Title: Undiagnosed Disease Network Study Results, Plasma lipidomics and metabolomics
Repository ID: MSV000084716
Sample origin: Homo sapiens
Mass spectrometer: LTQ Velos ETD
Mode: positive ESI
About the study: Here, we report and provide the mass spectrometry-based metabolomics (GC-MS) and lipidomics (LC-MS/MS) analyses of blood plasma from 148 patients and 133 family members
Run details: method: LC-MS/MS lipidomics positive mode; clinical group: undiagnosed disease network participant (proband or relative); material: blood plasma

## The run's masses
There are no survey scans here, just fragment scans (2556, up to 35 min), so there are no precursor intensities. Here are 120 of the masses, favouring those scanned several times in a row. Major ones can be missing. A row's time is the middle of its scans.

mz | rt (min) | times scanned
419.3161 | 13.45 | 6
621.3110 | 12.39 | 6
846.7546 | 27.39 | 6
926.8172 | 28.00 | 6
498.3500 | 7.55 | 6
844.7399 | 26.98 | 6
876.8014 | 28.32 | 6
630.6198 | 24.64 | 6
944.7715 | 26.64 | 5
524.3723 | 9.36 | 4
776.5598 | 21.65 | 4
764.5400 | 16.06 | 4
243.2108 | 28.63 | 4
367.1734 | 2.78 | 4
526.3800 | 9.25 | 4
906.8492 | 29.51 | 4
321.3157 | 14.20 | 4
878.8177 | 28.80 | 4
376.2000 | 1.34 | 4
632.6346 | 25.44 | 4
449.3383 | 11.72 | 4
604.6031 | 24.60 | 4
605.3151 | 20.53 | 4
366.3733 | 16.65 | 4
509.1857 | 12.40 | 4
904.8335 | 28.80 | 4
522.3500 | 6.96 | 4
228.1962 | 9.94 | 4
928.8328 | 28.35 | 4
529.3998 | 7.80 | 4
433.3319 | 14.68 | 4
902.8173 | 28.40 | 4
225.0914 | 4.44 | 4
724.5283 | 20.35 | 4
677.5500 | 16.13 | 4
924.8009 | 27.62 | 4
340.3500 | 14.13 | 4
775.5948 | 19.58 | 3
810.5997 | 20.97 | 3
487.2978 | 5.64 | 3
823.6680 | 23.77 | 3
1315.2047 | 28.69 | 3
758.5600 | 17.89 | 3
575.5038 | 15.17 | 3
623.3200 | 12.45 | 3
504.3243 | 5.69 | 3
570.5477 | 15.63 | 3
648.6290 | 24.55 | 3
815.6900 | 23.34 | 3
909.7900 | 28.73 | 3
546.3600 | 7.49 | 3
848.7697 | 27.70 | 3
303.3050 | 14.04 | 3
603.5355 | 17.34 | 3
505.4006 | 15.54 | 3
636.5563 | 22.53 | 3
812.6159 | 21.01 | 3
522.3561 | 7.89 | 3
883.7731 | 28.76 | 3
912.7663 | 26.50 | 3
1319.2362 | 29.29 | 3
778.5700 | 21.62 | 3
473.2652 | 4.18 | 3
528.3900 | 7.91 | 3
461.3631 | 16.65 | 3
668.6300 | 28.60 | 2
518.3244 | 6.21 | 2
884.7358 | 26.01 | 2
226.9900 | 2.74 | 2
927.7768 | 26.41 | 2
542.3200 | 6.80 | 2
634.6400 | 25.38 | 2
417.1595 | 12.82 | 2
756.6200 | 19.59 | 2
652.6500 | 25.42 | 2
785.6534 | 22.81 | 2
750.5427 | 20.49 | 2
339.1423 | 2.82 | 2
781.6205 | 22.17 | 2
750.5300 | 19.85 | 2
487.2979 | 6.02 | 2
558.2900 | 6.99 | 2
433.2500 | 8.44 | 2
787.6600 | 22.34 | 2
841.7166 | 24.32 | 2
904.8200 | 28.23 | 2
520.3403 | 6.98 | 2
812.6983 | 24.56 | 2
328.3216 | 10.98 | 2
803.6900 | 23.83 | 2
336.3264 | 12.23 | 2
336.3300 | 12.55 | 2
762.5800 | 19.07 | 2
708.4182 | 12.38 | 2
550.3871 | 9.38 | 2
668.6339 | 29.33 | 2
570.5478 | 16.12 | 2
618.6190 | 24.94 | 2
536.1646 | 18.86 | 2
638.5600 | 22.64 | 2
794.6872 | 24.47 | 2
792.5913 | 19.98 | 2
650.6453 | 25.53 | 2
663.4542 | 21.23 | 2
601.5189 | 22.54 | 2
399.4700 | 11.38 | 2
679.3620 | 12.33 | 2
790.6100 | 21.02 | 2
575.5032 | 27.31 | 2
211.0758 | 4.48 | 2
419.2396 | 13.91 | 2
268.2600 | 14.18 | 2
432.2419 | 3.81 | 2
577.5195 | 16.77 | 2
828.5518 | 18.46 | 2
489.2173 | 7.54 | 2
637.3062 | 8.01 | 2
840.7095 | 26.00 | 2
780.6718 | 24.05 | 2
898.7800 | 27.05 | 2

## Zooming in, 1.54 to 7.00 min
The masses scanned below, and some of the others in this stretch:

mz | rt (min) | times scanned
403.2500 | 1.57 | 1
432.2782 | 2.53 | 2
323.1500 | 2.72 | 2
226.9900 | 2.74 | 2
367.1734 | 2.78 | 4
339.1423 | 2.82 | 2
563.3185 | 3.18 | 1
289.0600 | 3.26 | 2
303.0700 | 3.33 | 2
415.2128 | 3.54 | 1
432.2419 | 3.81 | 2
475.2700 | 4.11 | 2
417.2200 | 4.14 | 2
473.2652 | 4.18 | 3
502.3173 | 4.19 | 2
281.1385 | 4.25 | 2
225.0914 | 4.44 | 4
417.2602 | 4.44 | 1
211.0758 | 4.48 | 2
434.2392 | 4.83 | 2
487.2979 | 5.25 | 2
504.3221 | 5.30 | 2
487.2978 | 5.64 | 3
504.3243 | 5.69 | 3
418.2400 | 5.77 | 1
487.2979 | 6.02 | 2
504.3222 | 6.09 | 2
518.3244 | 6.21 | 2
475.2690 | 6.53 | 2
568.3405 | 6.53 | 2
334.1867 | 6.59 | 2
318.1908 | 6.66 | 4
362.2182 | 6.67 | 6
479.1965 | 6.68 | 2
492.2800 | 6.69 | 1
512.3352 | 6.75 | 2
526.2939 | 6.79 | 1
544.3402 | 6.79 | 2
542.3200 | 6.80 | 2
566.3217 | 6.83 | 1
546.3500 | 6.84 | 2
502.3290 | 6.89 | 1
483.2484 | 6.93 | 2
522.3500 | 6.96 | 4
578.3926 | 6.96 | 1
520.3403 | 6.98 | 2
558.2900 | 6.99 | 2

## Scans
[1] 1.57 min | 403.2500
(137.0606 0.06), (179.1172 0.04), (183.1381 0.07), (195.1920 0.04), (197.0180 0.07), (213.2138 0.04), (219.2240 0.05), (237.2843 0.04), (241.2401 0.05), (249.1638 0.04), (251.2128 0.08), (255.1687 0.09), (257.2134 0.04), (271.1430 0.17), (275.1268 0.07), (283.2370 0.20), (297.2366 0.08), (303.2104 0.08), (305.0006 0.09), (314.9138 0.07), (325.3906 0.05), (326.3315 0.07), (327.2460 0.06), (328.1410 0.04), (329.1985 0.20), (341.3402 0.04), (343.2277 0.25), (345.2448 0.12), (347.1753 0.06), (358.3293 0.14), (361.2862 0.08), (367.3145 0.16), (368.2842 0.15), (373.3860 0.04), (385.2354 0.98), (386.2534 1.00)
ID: Mass differences fit C2H4O2 to 343.2277. By mass alone: 137.0606 C8H9O2+. No confident formula. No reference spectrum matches.

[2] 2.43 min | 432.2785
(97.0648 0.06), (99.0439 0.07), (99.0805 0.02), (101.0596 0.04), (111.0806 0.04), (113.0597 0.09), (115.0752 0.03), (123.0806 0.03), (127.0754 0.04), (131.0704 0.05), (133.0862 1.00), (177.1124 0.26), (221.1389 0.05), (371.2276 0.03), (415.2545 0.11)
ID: Composition C18H42NO10+; not identified further. (p = 1.00). Class: Organooxygen compounds.
Assigned peaks:
97.0648 C6H9O+
99.0439 C5H7O2+
111.0806 C7H11O+
113.0597 C6H9O2+
127.0754 C7H11O2+
131.0704 C6H11O3+
133.0862 C6H13O3+
177.1124 C8H17O4+
221.1389 C10H21O5+
415.2545 C18H39O10+ (NH3 lost)

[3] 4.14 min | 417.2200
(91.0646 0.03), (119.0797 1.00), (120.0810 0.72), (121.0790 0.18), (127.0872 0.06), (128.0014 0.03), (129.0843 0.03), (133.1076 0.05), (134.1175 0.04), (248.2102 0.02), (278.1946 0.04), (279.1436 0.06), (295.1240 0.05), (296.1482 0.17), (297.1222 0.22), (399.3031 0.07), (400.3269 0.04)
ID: By mass alone: 127.0872 C6H11N2O+, 120.0810 C8H10N+. Possible markers: 120.0810 (phenylalanine immonium). No confident formula. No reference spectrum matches.

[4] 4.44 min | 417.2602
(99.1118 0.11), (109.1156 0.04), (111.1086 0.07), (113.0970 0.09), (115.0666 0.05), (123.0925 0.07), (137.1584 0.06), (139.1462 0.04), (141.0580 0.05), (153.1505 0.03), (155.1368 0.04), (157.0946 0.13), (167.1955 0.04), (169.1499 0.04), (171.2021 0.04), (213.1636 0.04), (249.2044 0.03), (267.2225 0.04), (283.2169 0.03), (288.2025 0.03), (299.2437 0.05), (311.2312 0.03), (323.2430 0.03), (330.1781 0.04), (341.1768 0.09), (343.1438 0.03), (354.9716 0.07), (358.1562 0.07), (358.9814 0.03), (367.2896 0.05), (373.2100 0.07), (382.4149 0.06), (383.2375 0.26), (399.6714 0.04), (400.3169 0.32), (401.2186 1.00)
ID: By mass alone: 123.0925 C7H11N2+, 113.0970 C7H13O+. No confident formula. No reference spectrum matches.

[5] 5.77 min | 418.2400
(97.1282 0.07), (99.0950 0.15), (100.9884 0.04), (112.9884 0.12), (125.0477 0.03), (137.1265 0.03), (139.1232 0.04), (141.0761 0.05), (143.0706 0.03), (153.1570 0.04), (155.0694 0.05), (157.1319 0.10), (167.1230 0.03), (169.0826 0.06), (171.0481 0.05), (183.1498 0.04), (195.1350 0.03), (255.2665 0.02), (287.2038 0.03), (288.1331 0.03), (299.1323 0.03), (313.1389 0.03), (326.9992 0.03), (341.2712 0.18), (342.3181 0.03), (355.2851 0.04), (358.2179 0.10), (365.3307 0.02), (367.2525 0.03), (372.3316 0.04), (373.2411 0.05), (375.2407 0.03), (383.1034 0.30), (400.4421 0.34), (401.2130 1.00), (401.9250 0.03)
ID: Mass differences fit NH3 to 401.2130, C2H4O2 to 358.2179. No confident formula. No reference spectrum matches.

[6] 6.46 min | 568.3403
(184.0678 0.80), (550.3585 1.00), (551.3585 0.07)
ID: Ion formula probably C30H51NO7P+. Some main peaks are unassigned, so the spectrum may be mixed.

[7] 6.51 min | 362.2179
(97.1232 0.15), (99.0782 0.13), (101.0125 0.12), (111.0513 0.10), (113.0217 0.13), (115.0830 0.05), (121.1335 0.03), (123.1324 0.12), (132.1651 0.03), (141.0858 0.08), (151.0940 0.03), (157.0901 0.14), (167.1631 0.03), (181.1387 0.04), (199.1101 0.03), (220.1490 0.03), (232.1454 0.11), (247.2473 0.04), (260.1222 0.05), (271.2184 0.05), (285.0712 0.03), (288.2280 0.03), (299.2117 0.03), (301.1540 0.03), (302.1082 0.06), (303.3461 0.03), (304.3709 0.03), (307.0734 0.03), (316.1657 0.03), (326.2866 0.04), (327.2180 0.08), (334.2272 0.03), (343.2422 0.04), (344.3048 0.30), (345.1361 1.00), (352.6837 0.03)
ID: Composition C17H32NO7+; not identified further. This scan alone may not settle the call.

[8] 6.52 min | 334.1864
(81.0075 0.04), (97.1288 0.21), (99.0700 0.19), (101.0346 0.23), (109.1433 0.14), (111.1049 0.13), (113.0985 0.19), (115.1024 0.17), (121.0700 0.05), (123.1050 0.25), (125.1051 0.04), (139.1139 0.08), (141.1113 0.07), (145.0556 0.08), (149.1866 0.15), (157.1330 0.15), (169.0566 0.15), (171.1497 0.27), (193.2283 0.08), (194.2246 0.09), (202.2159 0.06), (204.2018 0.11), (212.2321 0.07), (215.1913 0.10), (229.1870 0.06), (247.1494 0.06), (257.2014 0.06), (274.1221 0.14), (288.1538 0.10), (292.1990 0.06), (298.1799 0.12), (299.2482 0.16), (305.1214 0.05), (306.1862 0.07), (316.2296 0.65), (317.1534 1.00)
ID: Ion formula probably C15H28NO7+. This scan alone may not settle the call.

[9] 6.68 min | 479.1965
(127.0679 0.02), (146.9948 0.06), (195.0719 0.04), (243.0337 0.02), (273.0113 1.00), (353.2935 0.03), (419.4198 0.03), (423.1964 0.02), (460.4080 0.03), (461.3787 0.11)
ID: Ion formula probably C21H37O8P2+. This scan alone may not settle the call. Some main peaks are unassigned, so the spectrum may be mixed.

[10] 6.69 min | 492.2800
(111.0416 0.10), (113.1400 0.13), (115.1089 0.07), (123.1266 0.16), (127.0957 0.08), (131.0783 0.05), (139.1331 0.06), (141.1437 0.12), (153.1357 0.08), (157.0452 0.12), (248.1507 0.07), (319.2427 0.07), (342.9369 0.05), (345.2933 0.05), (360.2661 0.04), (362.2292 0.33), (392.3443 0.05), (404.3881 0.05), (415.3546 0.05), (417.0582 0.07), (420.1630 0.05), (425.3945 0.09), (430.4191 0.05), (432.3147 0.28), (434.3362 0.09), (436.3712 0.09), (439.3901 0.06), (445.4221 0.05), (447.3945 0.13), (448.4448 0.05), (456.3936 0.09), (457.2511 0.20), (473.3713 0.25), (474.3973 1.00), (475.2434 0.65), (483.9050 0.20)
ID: Ion formula probably C23H42NO10+. This scan alone may not settle the call.

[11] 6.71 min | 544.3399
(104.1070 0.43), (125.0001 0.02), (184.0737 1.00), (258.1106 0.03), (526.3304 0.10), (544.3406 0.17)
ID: Fragments are those of a lysophosphatidylcholine. Mass fits LPC 20:4, C28H50NO7P, as [M+H]+.
Assigned peaks:
104.1070 C5H14NO+
184.0737 C5H15NO4P+
526.3304 C28H49NO6P+ (H2O lost)
544.3406 precursor

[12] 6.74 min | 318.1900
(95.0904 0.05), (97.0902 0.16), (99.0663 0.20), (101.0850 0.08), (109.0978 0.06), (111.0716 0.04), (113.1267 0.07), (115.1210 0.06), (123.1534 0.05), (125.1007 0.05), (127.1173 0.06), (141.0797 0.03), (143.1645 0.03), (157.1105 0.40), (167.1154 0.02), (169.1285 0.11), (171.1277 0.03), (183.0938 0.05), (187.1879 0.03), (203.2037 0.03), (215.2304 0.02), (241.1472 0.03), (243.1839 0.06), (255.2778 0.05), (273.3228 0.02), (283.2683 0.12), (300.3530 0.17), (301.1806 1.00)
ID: Composition C15H28NO6+; not identified further. This scan alone may not settle the call. Some main peaks are unassigned, so the spectrum may be mixed.

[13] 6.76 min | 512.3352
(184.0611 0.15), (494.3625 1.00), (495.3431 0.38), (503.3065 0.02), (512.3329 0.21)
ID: Composition C24H51NO8P+; not identified further. This scan alone may not settle the call. Some main peaks are unassigned, so the spectrum may be mixed.

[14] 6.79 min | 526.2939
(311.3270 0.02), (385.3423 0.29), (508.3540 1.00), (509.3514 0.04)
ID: Ion formula probably C30H36N7O2+. This scan alone may not settle the call. Some main peaks are unassigned, so the spectrum may be mixed.

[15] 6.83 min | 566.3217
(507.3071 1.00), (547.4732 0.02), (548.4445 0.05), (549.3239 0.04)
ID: Comes out with scan 11, and together they fit one molecule, C28H50NO7P, as [M+H]+ there and [M+Na]+ here. So this ion is probably C28H50NNaO7P+.
Assigned peaks:
507.3071 C26H47NNaO5P+•

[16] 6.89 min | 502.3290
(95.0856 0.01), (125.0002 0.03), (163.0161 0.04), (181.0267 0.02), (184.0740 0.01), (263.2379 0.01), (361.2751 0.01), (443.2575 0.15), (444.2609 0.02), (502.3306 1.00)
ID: Ion formula probably C26H49NO6P+. (p = 0.88).
Assigned peaks:
125.0002 C2H6O4P+
163.0161 C5H8O4P+
181.0267 C5H10O5P+
184.0740 C5H15NO4P+
361.2751 C23H37O3+
443.2575 C23H40O6P+ (C3H9N lost)
502.3306 precursor

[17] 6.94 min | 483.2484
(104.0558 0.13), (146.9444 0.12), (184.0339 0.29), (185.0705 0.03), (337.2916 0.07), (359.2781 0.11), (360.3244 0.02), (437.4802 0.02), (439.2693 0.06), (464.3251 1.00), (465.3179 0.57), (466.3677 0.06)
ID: Ion formula probably C23H41NaO7P+. This ion alone may not settle the call.

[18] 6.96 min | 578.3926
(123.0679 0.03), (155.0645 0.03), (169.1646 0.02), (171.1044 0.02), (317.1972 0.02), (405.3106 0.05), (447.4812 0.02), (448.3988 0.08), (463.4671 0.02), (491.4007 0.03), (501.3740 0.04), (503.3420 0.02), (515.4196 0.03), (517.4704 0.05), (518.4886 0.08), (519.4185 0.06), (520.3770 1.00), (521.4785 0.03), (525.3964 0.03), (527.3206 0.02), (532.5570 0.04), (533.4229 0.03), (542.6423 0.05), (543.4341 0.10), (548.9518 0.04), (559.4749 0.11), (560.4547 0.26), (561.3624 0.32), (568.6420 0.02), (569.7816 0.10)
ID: No confident formula. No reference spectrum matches.

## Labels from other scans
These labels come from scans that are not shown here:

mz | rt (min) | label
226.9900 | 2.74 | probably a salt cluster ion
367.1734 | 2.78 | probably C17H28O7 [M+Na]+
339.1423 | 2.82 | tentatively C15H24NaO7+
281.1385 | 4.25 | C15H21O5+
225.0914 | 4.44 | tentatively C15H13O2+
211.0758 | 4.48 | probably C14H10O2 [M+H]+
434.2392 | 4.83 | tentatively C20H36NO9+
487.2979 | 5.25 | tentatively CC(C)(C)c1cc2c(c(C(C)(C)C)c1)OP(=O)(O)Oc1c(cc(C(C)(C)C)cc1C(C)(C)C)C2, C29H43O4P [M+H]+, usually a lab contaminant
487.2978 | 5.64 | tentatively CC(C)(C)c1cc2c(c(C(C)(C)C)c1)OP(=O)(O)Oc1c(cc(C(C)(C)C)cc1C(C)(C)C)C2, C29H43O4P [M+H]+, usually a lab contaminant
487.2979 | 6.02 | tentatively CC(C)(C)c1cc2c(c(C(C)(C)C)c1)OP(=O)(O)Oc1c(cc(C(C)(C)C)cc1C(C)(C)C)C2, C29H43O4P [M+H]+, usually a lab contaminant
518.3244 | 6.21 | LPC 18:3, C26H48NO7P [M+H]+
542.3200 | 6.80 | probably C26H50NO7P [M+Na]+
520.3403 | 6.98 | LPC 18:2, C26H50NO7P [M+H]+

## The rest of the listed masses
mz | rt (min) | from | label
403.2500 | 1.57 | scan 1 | unlabelled
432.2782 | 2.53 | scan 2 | C18H42NO10+
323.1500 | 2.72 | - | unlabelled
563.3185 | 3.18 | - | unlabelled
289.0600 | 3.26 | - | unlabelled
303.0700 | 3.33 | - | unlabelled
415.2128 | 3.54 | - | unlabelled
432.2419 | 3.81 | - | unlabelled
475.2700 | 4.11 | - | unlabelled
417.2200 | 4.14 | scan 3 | unlabelled
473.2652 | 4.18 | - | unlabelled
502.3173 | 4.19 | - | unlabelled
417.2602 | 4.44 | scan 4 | unlabelled
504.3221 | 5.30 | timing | probably [M+NH4]+ of the molecule that gives 487.2979 (C29H43O4P), usually a lab contaminant
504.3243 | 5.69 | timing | probably [M+NH4]+ of the molecule that gives 487.2978 (C29H43O4P), usually a lab contaminant
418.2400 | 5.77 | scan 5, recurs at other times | unlabelled (perhaps background, or a peak's tail)
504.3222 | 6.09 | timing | probably [M+NH4]+ of the molecule that gives 487.2979 (C29H43O4P), usually a lab contaminant
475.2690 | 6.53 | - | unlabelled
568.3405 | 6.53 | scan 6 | tentatively C30H51NO7P+ (the spectrum may be mixed)
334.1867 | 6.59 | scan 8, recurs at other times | tentatively C15H28NO7+ (perhaps background, or a peak's tail)
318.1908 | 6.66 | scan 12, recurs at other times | probably C15H28NO6+ (the spectrum may be mixed) (perhaps background, or a peak's tail)
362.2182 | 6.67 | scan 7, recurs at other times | probably C17H32NO7+ (perhaps background, or a peak's tail)
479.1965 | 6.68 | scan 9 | tentatively C21H37O8P2+ (the spectrum may be mixed)
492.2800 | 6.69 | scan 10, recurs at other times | tentatively C23H42NO10+ (perhaps background, or a peak's tail)
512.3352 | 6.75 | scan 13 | probably C24H51NO8P+ (the spectrum may be mixed)
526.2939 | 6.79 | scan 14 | tentatively C30H36N7O2+ (the spectrum may be mixed)
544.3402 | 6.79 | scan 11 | LPC 20:4, C28H50NO7P [M+H]+
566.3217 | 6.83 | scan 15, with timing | probably [M+Na]+ of the molecule that gives 544.3402 (LPC 20:4)
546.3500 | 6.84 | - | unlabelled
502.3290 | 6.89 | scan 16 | tentatively C26H49NO6P+
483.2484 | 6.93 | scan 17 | tentatively C23H41NaO7P+
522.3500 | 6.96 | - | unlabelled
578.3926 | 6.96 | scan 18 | unlabelled
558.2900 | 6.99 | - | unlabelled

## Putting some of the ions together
- At 5.25 min, 2 masses probably come from one molecule, tentatively CC(C)(C)c1cc2c(c(C(C)(C)C)c1)OP(=O)(O)Oc1c(cc(C(C)(C)C)cc1C(C)(C)C)C2 (C29H43O4P), usually a lab contaminant: 487.2979 [M+H]+ and 504.3221 [M+NH4]+.
- At 5.64 min, 2 masses probably come from one molecule, tentatively CC(C)(C)c1cc2c(c(C(C)(C)C)c1)OP(=O)(O)Oc1c(cc(C(C)(C)C)cc1C(C)(C)C)C2 (C29H43O4P), usually a lab contaminant: 487.2978 [M+H]+ and 504.3243 [M+NH4]+.
- At 6.02 min, 2 masses probably come from one molecule, tentatively CC(C)(C)c1cc2c(c(C(C)(C)C)c1)OP(=O)(O)Oc1c(cc(C(C)(C)C)cc1C(C)(C)C)C2 (C29H43O4P), usually a lab contaminant: 487.2979 [M+H]+ and 504.3222 [M+NH4]+.
- At 6.79 min, 2 masses probably come from one molecule, LPC 20:4 (C28H50NO7P): 544.3402 [M+H]+ and 566.3217 [M+Na]+.